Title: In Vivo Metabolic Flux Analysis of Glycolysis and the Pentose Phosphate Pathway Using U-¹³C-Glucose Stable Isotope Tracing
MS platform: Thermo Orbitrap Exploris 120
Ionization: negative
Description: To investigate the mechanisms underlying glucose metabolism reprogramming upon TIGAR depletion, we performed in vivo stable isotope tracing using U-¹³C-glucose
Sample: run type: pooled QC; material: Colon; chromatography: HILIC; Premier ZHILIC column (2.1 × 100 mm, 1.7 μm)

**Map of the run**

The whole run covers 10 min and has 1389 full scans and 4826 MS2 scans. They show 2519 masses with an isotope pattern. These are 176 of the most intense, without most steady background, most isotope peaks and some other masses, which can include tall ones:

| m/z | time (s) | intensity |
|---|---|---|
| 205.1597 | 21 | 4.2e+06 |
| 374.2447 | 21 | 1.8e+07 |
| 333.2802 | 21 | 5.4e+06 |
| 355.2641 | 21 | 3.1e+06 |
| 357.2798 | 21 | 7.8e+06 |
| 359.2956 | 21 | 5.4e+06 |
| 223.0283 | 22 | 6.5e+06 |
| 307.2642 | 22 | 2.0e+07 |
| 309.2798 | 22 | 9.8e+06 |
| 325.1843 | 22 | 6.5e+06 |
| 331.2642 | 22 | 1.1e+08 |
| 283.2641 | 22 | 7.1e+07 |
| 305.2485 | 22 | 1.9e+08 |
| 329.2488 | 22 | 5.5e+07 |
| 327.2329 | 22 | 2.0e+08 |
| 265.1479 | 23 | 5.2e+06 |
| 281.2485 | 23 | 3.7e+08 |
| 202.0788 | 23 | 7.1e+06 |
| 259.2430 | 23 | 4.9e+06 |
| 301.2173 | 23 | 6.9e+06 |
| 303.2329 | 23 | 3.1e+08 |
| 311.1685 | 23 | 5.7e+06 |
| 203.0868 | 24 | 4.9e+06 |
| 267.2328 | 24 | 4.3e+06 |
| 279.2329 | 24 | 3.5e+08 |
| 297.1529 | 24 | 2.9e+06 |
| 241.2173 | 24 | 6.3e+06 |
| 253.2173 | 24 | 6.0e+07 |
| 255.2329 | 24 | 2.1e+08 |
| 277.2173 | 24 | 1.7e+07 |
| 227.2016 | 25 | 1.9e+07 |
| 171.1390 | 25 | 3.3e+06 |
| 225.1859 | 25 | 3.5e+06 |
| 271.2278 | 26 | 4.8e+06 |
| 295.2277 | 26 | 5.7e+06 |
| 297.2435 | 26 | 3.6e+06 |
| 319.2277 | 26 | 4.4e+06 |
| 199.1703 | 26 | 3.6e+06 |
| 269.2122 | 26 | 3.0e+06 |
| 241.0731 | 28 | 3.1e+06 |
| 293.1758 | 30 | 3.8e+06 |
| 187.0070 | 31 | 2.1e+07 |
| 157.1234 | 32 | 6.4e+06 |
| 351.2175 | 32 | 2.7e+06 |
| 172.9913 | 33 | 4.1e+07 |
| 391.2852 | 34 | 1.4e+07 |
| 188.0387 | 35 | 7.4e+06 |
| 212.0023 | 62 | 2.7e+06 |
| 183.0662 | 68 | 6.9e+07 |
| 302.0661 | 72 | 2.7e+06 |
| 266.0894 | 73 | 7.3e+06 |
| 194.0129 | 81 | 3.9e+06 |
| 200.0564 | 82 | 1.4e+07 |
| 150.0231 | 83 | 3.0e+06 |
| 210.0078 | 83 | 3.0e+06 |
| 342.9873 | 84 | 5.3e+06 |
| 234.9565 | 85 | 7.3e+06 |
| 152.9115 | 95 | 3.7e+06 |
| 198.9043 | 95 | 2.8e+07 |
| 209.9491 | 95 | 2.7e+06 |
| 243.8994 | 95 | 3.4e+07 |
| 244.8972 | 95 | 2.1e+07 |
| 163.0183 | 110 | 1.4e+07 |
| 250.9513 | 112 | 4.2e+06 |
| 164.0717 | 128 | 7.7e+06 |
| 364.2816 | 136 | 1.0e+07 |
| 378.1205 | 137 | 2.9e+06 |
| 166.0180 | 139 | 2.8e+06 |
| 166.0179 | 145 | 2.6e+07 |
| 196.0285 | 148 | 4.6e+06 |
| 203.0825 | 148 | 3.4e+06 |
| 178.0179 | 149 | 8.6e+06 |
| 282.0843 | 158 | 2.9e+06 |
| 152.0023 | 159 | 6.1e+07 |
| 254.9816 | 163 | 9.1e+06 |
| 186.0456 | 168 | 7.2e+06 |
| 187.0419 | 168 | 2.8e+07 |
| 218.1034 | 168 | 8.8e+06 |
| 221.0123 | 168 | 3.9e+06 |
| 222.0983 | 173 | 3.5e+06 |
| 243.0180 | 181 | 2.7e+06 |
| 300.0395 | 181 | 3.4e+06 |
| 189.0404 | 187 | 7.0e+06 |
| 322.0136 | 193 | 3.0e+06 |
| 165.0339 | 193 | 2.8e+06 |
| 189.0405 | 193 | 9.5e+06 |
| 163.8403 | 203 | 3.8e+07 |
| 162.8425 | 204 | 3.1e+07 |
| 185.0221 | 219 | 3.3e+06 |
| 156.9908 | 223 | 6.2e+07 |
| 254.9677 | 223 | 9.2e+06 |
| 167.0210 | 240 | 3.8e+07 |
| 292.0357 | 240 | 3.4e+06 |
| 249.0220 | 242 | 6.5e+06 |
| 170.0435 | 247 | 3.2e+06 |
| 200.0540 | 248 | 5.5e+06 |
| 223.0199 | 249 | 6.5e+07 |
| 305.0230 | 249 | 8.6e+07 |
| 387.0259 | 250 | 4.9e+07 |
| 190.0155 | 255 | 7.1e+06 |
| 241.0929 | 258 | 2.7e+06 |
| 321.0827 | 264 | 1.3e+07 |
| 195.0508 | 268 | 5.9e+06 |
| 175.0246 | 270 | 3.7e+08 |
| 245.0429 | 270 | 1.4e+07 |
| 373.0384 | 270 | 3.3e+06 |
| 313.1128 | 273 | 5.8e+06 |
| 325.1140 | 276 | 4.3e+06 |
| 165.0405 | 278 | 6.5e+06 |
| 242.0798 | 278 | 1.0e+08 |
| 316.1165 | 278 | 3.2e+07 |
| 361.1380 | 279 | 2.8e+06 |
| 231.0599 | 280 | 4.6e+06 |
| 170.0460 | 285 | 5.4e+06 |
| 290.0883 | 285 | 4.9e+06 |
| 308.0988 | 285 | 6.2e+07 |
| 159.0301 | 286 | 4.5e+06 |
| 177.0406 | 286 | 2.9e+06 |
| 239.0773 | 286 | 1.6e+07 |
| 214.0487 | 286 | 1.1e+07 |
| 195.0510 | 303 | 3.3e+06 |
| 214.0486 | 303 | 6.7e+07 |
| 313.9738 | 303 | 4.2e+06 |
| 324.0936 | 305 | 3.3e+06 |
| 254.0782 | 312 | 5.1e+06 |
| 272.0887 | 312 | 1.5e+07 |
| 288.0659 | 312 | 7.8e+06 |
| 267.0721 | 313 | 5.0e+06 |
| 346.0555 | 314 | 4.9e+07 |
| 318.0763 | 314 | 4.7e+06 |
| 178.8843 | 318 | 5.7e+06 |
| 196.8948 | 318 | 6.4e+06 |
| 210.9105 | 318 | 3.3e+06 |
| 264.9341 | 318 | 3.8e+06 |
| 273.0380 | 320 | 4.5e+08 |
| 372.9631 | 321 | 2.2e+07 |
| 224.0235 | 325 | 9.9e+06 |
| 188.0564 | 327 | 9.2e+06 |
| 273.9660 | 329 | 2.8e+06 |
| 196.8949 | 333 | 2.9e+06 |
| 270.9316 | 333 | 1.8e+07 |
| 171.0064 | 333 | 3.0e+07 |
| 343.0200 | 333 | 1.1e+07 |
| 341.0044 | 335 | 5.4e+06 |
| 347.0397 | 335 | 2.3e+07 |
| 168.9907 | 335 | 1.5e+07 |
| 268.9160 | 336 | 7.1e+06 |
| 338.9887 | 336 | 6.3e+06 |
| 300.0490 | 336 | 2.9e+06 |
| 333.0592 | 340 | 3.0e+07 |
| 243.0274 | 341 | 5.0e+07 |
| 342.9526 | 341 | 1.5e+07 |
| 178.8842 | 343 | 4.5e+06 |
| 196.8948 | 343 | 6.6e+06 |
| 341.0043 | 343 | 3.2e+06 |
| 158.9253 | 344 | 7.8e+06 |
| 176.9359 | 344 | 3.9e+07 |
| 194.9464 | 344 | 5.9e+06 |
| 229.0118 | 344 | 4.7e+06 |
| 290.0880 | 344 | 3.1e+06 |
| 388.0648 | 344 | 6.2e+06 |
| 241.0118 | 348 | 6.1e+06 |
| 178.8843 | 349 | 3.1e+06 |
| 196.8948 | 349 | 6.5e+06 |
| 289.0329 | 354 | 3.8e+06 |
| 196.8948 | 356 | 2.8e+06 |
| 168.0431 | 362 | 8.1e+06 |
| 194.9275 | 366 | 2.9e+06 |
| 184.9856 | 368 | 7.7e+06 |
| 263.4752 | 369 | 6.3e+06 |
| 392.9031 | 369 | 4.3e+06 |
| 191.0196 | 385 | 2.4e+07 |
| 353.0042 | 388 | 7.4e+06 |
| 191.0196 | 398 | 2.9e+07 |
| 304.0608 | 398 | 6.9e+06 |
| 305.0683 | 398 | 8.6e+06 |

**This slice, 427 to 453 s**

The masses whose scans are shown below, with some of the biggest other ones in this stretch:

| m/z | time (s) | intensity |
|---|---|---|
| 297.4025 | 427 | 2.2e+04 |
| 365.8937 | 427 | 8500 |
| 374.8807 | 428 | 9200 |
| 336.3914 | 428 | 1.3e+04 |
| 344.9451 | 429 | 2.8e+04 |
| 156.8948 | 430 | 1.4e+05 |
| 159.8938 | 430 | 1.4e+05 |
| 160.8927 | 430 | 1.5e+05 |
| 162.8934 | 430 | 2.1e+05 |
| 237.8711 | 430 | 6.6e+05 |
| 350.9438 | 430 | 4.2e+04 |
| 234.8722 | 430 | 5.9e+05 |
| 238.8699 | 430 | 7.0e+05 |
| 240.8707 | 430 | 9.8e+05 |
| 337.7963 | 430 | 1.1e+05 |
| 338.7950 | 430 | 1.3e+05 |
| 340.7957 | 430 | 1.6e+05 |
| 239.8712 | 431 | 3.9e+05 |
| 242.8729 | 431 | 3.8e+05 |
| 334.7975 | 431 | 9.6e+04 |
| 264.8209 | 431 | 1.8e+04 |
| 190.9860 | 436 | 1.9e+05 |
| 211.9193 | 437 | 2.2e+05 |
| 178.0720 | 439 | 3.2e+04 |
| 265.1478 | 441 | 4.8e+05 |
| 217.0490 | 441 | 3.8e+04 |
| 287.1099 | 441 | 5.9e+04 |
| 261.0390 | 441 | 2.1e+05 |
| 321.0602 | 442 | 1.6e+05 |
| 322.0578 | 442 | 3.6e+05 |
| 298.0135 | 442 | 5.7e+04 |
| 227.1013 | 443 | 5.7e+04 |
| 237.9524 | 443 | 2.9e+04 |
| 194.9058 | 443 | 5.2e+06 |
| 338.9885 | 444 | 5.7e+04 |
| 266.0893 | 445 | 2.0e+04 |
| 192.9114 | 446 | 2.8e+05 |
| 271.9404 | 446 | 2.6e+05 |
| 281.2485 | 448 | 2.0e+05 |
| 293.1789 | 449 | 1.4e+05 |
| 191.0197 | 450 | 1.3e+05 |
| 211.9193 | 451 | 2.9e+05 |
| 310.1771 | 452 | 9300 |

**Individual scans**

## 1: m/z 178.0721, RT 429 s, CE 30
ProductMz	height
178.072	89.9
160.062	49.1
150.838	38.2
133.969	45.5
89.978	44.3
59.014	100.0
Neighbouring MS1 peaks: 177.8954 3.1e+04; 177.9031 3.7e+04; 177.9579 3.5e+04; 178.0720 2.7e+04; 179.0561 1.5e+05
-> Composition C6H12NO5-; not identified further.
Annotated peaks: 59.014 = C2H3O2-; 160.062 = C6H10NO4-; 178.072 = C6H12NO5- (precursor)

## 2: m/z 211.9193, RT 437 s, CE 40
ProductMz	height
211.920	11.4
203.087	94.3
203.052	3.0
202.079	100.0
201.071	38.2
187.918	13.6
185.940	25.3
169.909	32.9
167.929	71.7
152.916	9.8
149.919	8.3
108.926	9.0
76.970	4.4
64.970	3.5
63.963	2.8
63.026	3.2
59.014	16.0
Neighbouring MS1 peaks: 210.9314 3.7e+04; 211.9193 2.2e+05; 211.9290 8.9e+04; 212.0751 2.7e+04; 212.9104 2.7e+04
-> Reads as inorganic or metal-containing ion.

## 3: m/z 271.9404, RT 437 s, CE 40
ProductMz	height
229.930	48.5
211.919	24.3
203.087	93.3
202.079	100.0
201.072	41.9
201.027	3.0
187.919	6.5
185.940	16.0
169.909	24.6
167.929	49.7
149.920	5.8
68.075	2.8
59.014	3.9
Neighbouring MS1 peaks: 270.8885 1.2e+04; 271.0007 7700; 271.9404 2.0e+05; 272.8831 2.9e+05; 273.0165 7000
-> Precursor loses C2H2O to 229.930, C2H4O2 to 211.919, C3H2O3 to 185.940. No confident formula. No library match.

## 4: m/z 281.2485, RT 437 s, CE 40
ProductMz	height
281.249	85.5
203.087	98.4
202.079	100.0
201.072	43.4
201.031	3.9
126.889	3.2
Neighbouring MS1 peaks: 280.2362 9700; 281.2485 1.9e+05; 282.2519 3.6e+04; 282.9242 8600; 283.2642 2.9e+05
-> Composition C18H33O2-; not identified further. Much of the strong signal is not assigned to this ion.

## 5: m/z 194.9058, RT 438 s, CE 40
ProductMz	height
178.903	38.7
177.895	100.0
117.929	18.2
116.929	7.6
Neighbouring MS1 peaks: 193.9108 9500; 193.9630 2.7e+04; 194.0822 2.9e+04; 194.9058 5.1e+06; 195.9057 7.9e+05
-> Reads as inorganic or metal-containing ion.

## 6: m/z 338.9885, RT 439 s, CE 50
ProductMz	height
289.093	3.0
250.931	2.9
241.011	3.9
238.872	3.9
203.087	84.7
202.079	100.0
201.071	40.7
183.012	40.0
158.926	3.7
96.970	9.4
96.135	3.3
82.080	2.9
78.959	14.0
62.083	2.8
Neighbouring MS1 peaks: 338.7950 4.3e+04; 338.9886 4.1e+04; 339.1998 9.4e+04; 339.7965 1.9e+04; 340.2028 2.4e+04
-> Tentative composition C6H13O12P2-. Much of the strong signal is not assigned to this ion. The spectrum may be mixed.

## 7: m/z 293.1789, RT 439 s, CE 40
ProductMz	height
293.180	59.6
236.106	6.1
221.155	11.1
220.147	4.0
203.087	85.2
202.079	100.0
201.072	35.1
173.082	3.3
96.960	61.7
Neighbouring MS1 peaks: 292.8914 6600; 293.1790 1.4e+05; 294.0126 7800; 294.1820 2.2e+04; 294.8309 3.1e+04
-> Likely copper adduct ion: CuC14H32NO-.

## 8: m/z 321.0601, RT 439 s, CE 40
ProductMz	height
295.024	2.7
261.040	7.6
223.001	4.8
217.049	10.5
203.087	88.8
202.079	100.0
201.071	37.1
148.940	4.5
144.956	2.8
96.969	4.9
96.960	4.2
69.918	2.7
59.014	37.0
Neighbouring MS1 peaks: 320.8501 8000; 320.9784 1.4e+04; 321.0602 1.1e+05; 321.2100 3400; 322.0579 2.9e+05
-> Small ions: 59.014 C2H3O2-. Formula candidates: C19H11ClFN2- 0.42. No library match.

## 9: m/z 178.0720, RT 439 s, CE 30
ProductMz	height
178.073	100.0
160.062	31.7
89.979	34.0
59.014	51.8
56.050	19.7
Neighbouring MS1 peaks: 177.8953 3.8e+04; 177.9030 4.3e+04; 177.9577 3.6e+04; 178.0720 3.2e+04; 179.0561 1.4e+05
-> Composition C6H12NO5-; not identified further.
Annotated peaks: 56.050 = C3H6N-; 59.014 = C2H3O2-; 160.062 = C6H10NO4-; 178.073 = C6H12NO5- (precursor)

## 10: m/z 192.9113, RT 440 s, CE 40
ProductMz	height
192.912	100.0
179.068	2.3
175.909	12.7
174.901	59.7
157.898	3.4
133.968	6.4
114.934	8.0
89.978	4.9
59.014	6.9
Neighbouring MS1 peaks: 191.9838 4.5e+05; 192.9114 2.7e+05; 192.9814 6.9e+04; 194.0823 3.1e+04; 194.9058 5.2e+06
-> Reads as inorganic or metal-containing ion.

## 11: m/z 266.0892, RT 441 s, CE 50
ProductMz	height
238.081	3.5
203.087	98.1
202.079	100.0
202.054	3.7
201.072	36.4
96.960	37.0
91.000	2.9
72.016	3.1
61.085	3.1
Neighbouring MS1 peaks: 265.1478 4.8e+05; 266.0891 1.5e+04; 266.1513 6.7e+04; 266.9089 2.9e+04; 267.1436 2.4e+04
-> Tentative composition C10H12N5O4-. Much of the strong signal is not assigned to this ion. The spectrum may be mixed.

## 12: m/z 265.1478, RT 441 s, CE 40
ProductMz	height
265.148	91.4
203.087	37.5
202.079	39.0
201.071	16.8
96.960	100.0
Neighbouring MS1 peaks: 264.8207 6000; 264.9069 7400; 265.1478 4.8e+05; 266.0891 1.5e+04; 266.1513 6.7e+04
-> [M-H]- of C12H26O4S; probably Dodecyl sulfate, CCCCCCCCCCCCOS(=O)(=O)O or a near isomer.
Annotated peaks: 96.960 = HO4S-; 265.148 = C12H25O4S- (precursor)

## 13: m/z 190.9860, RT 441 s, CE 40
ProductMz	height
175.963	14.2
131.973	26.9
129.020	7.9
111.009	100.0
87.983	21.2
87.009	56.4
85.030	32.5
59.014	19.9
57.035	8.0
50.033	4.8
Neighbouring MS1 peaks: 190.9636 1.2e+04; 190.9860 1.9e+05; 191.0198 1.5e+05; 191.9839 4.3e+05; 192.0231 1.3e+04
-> Small ions: 111.009 C5H3O3-, 87.009 C3H3O3-, 59.014 C2H3O2-. No confident formula. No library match.

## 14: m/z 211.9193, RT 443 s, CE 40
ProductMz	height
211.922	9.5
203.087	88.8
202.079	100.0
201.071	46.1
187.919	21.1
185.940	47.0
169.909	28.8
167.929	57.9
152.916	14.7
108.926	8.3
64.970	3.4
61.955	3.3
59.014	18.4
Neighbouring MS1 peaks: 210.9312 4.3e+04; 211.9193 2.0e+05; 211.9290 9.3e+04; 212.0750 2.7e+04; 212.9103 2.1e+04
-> Reads as inorganic or metal-containing ion.

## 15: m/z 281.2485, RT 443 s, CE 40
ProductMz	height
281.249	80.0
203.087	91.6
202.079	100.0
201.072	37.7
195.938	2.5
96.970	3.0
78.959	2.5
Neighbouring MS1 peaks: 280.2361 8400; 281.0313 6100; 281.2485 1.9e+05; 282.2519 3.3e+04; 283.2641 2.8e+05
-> Composition C18H33O2-; not identified further. Much of the strong signal is not assigned to this ion.

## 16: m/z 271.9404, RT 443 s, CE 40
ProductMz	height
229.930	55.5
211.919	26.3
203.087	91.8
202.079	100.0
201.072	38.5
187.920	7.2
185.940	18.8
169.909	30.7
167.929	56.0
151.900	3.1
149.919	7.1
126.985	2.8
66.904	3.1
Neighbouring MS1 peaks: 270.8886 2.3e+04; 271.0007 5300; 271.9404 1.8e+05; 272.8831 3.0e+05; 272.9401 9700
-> Precursor loses C2H2O to 229.930, C2H4O2 to 211.919, C3H2O3 to 185.940. No confident formula. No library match.

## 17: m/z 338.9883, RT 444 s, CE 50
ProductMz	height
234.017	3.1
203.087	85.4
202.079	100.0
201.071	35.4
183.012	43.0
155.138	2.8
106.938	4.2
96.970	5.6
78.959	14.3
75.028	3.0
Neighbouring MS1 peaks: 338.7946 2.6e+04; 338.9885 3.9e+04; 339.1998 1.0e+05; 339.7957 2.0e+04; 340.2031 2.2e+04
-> Tentative composition C6H13O12P2-. Much of the strong signal is not assigned to this ion. The spectrum may be mixed.

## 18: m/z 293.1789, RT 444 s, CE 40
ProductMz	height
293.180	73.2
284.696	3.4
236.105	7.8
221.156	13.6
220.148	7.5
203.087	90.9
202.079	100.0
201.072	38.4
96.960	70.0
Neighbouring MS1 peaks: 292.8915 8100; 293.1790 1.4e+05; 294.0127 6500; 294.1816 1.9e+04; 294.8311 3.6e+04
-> Likely copper adduct ion: CuC14H32NO-.

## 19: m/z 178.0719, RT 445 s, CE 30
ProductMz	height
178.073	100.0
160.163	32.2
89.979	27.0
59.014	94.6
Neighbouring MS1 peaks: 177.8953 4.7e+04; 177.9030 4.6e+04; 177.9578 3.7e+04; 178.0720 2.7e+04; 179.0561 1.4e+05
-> C6H12NO5-; most likely C6H13NO5 as [M-H]-. No structure assigned. The spectrum may be mixed.
Possible structures for C6H13NO5 [M-H]- (probability): Kanosamine, NC(C(O)C=O)C(O)C(O)CO: 0.14; Glucosamine, NC1C(O)OC(CO)C(O)C1O: 0.05; 6-iminohexane-1,2,3,4,5-pentol, N=CC(O)C(O)C(O)C(O)CO: 0.05; none of these: 0.76
Annotated peaks: 59.014 = C2H3O2-; 178.073 = C6H12NO5- (precursor)

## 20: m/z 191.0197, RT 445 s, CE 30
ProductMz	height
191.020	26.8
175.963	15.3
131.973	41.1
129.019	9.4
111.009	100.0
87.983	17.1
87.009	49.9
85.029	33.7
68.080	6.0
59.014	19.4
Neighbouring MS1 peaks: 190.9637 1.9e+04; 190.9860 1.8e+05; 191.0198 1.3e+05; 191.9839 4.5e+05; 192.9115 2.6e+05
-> [M-H]- of C6H8O7, probably Citric acid, O=C(O)CC(O)(CC(=O)O)C(=O)O. The spectrum may be mixed.
Possible structures for C6H8O7 [M-H]- (probability): Citric acid, O=C(O)CC(O)(CC(=O)O)C(=O)O: 0.90; none of these: 0.10
Annotated peaks: 59.014 = C2H3O2- acetate or sugar cross-ring ion; 85.029 = C4H5O2-; 87.009 = C3H3O3-; 111.009 = C5H3O3-; 129.019 = C5H5O4-; 191.020 = C6H7O7- (precursor)

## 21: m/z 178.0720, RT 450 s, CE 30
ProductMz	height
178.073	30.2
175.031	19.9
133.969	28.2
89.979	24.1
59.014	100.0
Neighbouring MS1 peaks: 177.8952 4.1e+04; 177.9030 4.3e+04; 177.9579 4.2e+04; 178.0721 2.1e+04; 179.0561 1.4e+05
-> Composition C6H12NO5-; not identified further.
Possible structures for C6H13NO5 [M-H]- (probability): Glucosamine, NC1C(O)OC(CO)C(O)C1O: 0.16; Kanosamine, NC(C(O)C=O)C(O)C(O)CO: 0.04; none of these: 0.80
Annotated peaks: 59.014 = C2H3O2-; 178.073 = C6H12NO5- (precursor)

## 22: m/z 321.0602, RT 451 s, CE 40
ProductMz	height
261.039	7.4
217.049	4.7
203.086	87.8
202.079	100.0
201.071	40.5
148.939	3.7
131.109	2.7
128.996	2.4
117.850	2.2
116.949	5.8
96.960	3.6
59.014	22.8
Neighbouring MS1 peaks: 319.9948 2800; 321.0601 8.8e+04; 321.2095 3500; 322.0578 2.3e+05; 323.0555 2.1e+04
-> Small ions: 59.014 C2H3O2-. Formula candidates: C19H11ClFN2- 0.49. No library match.

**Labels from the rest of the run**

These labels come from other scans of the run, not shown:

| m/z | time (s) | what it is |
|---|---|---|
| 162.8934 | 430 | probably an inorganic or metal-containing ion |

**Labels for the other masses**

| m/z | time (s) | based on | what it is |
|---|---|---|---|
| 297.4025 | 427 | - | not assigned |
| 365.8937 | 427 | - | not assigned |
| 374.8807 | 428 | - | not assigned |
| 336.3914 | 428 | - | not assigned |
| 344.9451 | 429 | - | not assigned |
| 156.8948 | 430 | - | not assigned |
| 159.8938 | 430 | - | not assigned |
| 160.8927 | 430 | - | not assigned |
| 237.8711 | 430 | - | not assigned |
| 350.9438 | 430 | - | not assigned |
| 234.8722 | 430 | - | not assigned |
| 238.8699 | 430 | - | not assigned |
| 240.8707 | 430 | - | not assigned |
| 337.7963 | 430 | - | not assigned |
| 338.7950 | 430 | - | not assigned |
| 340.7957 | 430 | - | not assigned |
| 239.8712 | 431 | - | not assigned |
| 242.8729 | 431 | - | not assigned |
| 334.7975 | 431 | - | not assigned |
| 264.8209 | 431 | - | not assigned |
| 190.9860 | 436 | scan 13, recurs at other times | not assigned (perhaps background, or a peak's tail) |
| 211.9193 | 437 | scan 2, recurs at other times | probably an inorganic or metal-containing ion (perhaps background, or a peak's tail) |
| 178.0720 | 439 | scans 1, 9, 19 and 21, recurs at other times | probably C6H13NO5 [M-H]- (the spectrum may be mixed) (perhaps background, or a peak's tail) |
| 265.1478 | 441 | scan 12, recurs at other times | likely Dodecyl sulfate or an isomer, C12H26O4S [M-H]-, usually a lab contaminant (perhaps background, or a peak's tail) |
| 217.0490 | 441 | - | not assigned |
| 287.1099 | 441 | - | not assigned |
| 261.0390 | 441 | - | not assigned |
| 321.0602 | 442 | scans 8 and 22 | not assigned |
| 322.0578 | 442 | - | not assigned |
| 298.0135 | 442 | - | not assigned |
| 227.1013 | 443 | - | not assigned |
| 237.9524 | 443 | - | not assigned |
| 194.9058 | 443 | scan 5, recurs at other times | probably an inorganic or metal-containing ion (perhaps background, or a peak's tail) |
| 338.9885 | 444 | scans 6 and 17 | tentatively C6H13O12P2- (the spectrum may be mixed) |
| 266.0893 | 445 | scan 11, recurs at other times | tentatively C10H12N5O4- (the spectrum may be mixed) (perhaps background, or a peak's tail) |
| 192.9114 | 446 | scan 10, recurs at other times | probably an inorganic or metal-containing ion (perhaps background, or a peak's tail) |
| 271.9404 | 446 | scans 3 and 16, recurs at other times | not assigned (perhaps background, or a peak's tail) |
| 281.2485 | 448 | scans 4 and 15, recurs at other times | probably C18H33O2- (the spectrum may be mixed) (perhaps background, or a peak's tail) |
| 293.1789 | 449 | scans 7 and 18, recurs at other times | probably a copper adduct ion (perhaps background, or a peak's tail) |
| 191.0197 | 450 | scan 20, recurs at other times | likely Citric acid, C6H8O7 [M-H]- (the spectrum may be mixed) (perhaps background, or a peak's tail) |
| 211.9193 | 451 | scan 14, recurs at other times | probably an inorganic or metal-containing ion (perhaps background, or a peak's tail) |
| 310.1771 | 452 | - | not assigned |